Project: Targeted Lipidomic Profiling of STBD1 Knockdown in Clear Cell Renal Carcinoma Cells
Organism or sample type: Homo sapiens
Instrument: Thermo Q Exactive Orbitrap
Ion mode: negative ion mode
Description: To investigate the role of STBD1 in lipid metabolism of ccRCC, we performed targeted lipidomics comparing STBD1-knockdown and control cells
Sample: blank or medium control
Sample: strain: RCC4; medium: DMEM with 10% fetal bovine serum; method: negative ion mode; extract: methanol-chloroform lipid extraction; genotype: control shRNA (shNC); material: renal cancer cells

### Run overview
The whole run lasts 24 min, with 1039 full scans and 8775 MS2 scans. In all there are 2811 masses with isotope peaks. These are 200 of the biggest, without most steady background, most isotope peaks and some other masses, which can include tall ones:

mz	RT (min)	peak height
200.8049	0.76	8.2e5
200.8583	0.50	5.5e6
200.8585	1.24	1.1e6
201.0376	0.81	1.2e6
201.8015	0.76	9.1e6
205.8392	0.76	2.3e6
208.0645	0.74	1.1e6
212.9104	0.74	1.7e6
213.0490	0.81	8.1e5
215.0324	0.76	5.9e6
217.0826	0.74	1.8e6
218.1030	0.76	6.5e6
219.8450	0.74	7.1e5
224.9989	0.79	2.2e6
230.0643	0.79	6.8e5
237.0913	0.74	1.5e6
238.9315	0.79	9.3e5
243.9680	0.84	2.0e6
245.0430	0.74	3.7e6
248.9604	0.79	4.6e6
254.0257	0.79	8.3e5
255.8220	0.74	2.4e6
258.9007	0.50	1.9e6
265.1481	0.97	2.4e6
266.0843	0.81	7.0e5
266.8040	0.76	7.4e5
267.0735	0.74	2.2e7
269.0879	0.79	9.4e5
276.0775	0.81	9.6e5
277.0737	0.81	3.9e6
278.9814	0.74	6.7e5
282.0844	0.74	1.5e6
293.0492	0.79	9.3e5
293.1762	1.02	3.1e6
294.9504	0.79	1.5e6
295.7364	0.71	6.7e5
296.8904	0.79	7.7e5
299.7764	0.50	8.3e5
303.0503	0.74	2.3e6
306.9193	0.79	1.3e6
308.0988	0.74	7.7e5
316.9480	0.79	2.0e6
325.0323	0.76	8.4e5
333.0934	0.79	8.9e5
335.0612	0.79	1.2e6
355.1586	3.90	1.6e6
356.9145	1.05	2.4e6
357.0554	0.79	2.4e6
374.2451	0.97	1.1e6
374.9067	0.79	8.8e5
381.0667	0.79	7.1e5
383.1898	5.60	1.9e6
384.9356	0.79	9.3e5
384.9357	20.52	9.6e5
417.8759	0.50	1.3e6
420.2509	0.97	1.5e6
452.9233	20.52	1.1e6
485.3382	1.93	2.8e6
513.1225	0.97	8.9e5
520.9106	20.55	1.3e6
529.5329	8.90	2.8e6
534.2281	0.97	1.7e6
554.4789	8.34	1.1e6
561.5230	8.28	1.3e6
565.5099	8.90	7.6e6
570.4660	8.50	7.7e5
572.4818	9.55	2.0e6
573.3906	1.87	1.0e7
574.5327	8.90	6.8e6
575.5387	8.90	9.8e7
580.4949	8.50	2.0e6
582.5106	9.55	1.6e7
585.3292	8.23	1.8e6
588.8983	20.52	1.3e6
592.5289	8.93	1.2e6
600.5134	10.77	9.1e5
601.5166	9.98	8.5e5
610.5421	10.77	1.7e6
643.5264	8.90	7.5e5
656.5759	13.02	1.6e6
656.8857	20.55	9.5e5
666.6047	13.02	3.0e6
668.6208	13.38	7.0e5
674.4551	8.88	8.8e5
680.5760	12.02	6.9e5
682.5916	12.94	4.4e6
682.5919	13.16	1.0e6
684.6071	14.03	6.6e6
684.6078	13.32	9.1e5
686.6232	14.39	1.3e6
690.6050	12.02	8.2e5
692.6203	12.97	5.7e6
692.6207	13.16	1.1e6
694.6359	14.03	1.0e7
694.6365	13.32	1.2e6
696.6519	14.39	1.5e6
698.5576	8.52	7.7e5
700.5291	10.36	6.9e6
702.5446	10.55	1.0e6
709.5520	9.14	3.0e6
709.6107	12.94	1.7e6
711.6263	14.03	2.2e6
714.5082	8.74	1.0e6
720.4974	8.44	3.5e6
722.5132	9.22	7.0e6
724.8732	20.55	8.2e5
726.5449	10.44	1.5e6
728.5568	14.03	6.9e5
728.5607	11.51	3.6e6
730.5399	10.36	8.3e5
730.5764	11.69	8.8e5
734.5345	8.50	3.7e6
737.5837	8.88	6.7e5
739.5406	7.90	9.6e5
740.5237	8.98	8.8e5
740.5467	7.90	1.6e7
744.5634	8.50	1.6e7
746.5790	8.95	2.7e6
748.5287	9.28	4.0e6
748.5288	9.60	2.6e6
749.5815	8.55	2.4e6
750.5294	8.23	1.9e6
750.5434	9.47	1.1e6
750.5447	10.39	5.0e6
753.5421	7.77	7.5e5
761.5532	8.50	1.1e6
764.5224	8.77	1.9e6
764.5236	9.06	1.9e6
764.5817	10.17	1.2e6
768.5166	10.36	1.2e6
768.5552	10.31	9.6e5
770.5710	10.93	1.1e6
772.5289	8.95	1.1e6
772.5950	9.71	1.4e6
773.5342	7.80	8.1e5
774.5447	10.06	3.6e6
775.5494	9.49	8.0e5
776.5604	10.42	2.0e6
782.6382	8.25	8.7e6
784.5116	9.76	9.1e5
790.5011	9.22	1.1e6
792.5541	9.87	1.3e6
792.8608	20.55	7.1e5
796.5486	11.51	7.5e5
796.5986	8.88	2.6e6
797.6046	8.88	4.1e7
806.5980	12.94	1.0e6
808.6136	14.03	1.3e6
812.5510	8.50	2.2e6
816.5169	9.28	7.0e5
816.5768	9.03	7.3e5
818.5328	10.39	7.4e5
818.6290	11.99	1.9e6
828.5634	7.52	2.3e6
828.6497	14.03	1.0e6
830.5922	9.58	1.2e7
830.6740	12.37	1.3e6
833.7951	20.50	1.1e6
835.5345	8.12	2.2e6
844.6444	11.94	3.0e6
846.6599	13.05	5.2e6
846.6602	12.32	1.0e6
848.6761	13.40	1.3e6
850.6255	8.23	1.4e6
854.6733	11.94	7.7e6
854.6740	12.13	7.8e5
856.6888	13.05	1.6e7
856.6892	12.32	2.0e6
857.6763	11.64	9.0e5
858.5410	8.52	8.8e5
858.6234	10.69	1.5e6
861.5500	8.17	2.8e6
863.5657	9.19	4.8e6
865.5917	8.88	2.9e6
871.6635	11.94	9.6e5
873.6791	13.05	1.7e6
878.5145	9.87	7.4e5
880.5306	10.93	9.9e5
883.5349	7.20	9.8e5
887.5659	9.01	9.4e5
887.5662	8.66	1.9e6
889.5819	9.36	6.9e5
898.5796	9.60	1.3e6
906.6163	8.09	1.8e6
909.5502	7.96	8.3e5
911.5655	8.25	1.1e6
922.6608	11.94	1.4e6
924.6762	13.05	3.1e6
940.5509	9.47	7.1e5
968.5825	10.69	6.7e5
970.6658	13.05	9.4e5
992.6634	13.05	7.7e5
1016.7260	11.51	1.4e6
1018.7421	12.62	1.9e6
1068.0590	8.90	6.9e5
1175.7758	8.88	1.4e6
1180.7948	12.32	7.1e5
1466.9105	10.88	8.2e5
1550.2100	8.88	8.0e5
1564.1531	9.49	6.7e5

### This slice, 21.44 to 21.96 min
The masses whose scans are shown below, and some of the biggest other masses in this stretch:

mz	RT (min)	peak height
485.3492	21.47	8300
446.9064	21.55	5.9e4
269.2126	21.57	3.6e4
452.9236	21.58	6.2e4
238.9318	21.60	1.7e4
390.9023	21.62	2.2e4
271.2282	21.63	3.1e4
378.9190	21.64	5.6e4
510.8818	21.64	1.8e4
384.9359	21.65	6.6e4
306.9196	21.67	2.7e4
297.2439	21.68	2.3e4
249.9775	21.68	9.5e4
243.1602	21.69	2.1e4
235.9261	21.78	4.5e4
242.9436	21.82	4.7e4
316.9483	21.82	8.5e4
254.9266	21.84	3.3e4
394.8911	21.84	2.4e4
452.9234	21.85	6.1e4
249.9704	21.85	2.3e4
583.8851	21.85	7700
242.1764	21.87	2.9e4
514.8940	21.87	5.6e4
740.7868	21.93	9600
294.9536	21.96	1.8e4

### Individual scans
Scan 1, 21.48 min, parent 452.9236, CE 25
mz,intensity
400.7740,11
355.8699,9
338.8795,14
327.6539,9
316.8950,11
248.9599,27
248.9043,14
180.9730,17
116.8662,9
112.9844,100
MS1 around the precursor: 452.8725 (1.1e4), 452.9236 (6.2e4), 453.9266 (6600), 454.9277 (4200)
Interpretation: Likely inorganic or metal-containing ion. Confidence 0.80.

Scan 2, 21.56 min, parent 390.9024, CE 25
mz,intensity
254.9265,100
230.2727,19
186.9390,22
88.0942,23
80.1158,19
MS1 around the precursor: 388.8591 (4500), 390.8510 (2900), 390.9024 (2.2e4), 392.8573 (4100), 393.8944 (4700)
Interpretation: Likely salt cluster ion: C2H7N2O13Na2K2-. This scan alone may not settle the call. Confidence 0.95.

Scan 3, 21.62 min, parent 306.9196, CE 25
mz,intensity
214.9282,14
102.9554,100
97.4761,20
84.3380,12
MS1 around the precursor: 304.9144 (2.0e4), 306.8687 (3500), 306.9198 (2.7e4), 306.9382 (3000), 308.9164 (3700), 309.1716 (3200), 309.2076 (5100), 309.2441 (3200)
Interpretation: Likely inorganic or metal-containing ion. This scan alone may not settle the call. Confidence 0.78.

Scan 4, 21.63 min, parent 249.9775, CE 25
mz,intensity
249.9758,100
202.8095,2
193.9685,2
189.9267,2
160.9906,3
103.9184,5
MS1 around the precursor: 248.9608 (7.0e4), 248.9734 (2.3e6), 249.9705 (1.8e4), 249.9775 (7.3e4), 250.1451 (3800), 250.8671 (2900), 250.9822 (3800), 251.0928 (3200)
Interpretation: Likely inorganic or metal-containing ion. Confidence 0.65.

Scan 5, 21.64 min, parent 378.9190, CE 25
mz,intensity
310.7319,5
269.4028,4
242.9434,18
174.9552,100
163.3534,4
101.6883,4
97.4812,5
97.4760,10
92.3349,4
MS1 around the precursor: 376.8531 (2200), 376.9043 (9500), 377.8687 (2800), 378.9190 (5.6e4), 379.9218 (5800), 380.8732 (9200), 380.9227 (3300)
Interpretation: Likely inorganic or metal-containing ion. This scan alone may not settle the call. Confidence 0.78.

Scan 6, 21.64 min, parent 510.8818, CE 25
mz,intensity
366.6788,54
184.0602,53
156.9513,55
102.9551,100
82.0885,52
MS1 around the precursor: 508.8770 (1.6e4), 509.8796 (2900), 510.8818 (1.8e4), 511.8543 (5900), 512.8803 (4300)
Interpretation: Likely inorganic or metal-containing ion. Confidence 0.65.

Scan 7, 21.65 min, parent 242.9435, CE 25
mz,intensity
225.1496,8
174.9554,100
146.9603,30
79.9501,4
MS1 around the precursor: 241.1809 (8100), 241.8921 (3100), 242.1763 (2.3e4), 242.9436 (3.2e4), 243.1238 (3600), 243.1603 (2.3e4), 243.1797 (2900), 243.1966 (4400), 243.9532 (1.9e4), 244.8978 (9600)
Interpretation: Likely inorganic or metal-containing ion. This scan alone may not settle the call. Confidence 0.78. The spectrum may be mixed.

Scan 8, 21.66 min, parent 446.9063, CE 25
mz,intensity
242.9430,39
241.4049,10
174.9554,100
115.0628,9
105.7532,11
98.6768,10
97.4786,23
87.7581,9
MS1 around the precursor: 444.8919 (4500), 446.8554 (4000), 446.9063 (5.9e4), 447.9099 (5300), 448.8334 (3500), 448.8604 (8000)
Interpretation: Likely inorganic or metal-containing ion. This scan alone may not settle the call. Confidence 0.78.

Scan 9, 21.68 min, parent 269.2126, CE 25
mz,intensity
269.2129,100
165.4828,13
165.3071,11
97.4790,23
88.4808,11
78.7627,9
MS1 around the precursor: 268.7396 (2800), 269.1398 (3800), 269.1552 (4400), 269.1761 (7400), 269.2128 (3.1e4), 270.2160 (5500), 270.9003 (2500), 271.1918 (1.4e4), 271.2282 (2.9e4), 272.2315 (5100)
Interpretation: Ion formula C16H29O3-; adduct and structure open. This scan alone may not settle the call.

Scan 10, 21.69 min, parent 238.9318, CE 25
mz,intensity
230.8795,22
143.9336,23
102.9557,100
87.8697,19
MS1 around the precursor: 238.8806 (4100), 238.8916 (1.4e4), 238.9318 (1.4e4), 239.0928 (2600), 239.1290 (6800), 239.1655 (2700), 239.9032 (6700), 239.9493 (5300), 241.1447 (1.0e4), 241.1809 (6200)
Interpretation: Likely inorganic or metal-containing ion. Confidence 0.65. The spectrum may be mixed.

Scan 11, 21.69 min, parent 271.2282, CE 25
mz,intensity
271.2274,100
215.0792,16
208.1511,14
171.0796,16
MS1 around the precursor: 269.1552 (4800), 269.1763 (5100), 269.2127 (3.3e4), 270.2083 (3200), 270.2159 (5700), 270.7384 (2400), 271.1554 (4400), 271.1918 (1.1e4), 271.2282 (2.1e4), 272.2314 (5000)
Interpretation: Tentative composition C16H31O3-. This scan alone may not settle the call.

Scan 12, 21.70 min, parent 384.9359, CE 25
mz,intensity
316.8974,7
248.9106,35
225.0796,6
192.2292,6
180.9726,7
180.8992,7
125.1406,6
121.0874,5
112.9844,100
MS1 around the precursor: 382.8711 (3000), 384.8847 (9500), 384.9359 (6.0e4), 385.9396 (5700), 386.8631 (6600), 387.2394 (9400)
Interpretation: Likely salt cluster ion: C6O6F9Na2-. Confidence 0.94.

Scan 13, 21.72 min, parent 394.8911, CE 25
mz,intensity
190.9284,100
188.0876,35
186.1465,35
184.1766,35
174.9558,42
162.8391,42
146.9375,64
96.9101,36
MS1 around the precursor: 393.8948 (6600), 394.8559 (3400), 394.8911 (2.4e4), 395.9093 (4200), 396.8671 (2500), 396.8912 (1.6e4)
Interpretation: Likely inorganic or metal-containing ion. Confidence 0.65.

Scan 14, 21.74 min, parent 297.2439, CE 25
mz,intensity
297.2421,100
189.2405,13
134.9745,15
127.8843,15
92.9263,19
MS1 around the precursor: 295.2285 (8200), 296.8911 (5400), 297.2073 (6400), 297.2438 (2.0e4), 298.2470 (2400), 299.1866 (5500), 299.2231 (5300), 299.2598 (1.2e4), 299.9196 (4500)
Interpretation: Tentative composition C18H33O3-.

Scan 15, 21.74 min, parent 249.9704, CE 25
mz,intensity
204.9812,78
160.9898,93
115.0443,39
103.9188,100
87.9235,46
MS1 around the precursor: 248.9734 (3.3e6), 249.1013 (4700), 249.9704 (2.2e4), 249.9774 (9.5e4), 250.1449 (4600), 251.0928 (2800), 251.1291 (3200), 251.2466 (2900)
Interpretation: Likely inorganic or metal-containing ion. Confidence 0.80. The spectrum may be mixed.

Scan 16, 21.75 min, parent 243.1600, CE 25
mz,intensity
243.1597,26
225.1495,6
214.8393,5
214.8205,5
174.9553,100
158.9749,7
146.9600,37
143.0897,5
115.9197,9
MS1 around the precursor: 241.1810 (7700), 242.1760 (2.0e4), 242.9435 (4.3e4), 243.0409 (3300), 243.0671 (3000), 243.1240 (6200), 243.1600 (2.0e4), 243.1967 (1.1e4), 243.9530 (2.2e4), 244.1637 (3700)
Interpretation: Tentative composition C13H23O4-. Much of the strong signal is not assigned to this ion. The spectrum may be mixed.

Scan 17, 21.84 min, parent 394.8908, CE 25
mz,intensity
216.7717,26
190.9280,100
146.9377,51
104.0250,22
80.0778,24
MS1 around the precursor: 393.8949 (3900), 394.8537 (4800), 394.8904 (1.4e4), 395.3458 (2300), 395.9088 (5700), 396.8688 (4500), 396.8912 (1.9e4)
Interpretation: Likely inorganic or metal-containing ion. Confidence 0.65.

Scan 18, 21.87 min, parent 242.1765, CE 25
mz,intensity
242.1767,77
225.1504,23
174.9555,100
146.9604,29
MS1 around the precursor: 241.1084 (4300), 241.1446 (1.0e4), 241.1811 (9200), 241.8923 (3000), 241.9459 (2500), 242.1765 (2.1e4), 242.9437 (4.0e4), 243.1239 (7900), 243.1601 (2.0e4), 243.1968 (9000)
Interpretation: Tentative composition C13H24NO3-. This spectrum alone may not be enough to confirm it. Much of the strong signal is not assigned to this ion.

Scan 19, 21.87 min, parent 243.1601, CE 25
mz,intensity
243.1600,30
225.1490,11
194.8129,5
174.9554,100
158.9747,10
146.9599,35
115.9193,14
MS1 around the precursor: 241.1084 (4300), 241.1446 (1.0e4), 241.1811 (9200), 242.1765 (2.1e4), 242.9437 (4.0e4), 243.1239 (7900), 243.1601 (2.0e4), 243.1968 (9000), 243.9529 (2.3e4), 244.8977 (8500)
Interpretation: Tentative composition C13H23O4-. Much of the strong signal is not assigned to this ion. The spectrum may be mixed.

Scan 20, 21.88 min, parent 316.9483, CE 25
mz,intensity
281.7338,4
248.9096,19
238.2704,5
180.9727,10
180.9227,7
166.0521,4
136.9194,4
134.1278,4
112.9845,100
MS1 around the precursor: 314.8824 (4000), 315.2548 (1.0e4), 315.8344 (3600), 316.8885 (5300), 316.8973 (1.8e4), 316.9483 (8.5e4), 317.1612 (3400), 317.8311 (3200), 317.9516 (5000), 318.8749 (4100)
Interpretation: Likely inorganic or metal-containing ion. Confidence 0.80.

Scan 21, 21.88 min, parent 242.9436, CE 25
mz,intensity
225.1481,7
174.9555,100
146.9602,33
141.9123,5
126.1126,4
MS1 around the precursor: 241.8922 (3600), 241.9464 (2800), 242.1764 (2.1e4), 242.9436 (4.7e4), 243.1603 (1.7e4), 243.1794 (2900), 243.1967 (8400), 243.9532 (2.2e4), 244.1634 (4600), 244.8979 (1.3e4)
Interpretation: Likely inorganic or metal-containing ion. This scan alone may not settle the call. Confidence 0.78.

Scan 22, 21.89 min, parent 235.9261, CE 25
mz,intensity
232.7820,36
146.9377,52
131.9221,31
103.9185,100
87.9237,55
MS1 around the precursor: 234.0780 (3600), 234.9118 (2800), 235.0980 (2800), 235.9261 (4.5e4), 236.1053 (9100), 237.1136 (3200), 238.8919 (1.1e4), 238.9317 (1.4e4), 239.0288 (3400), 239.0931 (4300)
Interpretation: Likely inorganic or metal-containing ion. Confidence 0.65.

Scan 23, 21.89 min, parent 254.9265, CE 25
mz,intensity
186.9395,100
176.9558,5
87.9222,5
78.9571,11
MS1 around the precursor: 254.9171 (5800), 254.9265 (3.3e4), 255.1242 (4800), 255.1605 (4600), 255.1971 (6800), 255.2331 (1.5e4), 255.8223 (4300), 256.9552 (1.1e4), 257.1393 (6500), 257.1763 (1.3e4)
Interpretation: Likely inorganic or metal-containing ion. Confidence 0.65. The spectrum may be mixed.

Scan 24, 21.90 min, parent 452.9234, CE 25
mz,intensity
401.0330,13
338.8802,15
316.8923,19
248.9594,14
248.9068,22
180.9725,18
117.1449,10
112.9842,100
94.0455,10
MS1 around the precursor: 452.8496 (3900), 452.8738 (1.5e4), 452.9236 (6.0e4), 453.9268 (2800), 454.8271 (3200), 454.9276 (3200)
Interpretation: Likely inorganic or metal-containing ion. Confidence 0.80.

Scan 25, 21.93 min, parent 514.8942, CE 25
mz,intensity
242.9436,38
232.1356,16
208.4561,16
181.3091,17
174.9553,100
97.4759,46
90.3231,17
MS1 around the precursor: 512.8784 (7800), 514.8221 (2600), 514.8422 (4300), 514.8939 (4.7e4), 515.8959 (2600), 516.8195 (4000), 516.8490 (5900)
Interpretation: Likely inorganic or metal-containing ion. This scan alone may not settle the call. Confidence 0.78.

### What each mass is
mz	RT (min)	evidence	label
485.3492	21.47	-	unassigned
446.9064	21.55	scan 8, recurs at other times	probably an inorganic or metal-containing ion (perhaps background, or a peak's tail)
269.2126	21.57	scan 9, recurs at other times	probably C16H29O3- (perhaps background, or a peak's tail)
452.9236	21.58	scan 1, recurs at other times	probably an inorganic or metal-containing ion (perhaps background, or a peak's tail)
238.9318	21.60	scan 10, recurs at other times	probably an inorganic or metal-containing ion (perhaps background, or a peak's tail)
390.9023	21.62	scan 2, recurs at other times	probably a salt cluster ion (perhaps background, or a peak's tail)
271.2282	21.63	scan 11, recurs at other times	tentatively C16H31O3- (perhaps background, or a peak's tail)
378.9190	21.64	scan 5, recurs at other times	probably an inorganic or metal-containing ion (perhaps background, or a peak's tail)
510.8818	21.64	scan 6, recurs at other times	probably an inorganic or metal-containing ion (perhaps background, or a peak's tail)
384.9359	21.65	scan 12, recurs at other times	probably a salt cluster ion (perhaps background, or a peak's tail)
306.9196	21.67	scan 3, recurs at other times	probably an inorganic or metal-containing ion (perhaps background, or a peak's tail)
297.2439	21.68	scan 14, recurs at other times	tentatively C18H33O3- (perhaps background, or a peak's tail)
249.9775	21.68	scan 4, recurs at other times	probably an inorganic or metal-containing ion (perhaps background, or a peak's tail)
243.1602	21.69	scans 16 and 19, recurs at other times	tentatively C13H23O4- (the spectrum may be mixed) (perhaps background, or a peak's tail)
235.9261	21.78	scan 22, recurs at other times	probably an inorganic or metal-containing ion (perhaps background, or a peak's tail)
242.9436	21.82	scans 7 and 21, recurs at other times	probably an inorganic or metal-containing ion (perhaps background, or a peak's tail)
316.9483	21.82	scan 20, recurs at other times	probably an inorganic or metal-containing ion (perhaps background, or a peak's tail)
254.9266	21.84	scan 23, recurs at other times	probably an inorganic or metal-containing ion (perhaps background, or a peak's tail)
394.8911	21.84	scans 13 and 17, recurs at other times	probably an inorganic or metal-containing ion (perhaps background, or a peak's tail)
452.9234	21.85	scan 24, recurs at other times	probably an inorganic or metal-containing ion (perhaps background, or a peak's tail)
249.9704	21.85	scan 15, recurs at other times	probably an inorganic or metal-containing ion (perhaps background, or a peak's tail)
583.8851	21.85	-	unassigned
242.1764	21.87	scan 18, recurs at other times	tentatively C13H24NO3- (the spectrum may be mixed) (perhaps background, or a peak's tail)
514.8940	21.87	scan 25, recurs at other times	probably an inorganic or metal-containing ion (perhaps background, or a peak's tail)
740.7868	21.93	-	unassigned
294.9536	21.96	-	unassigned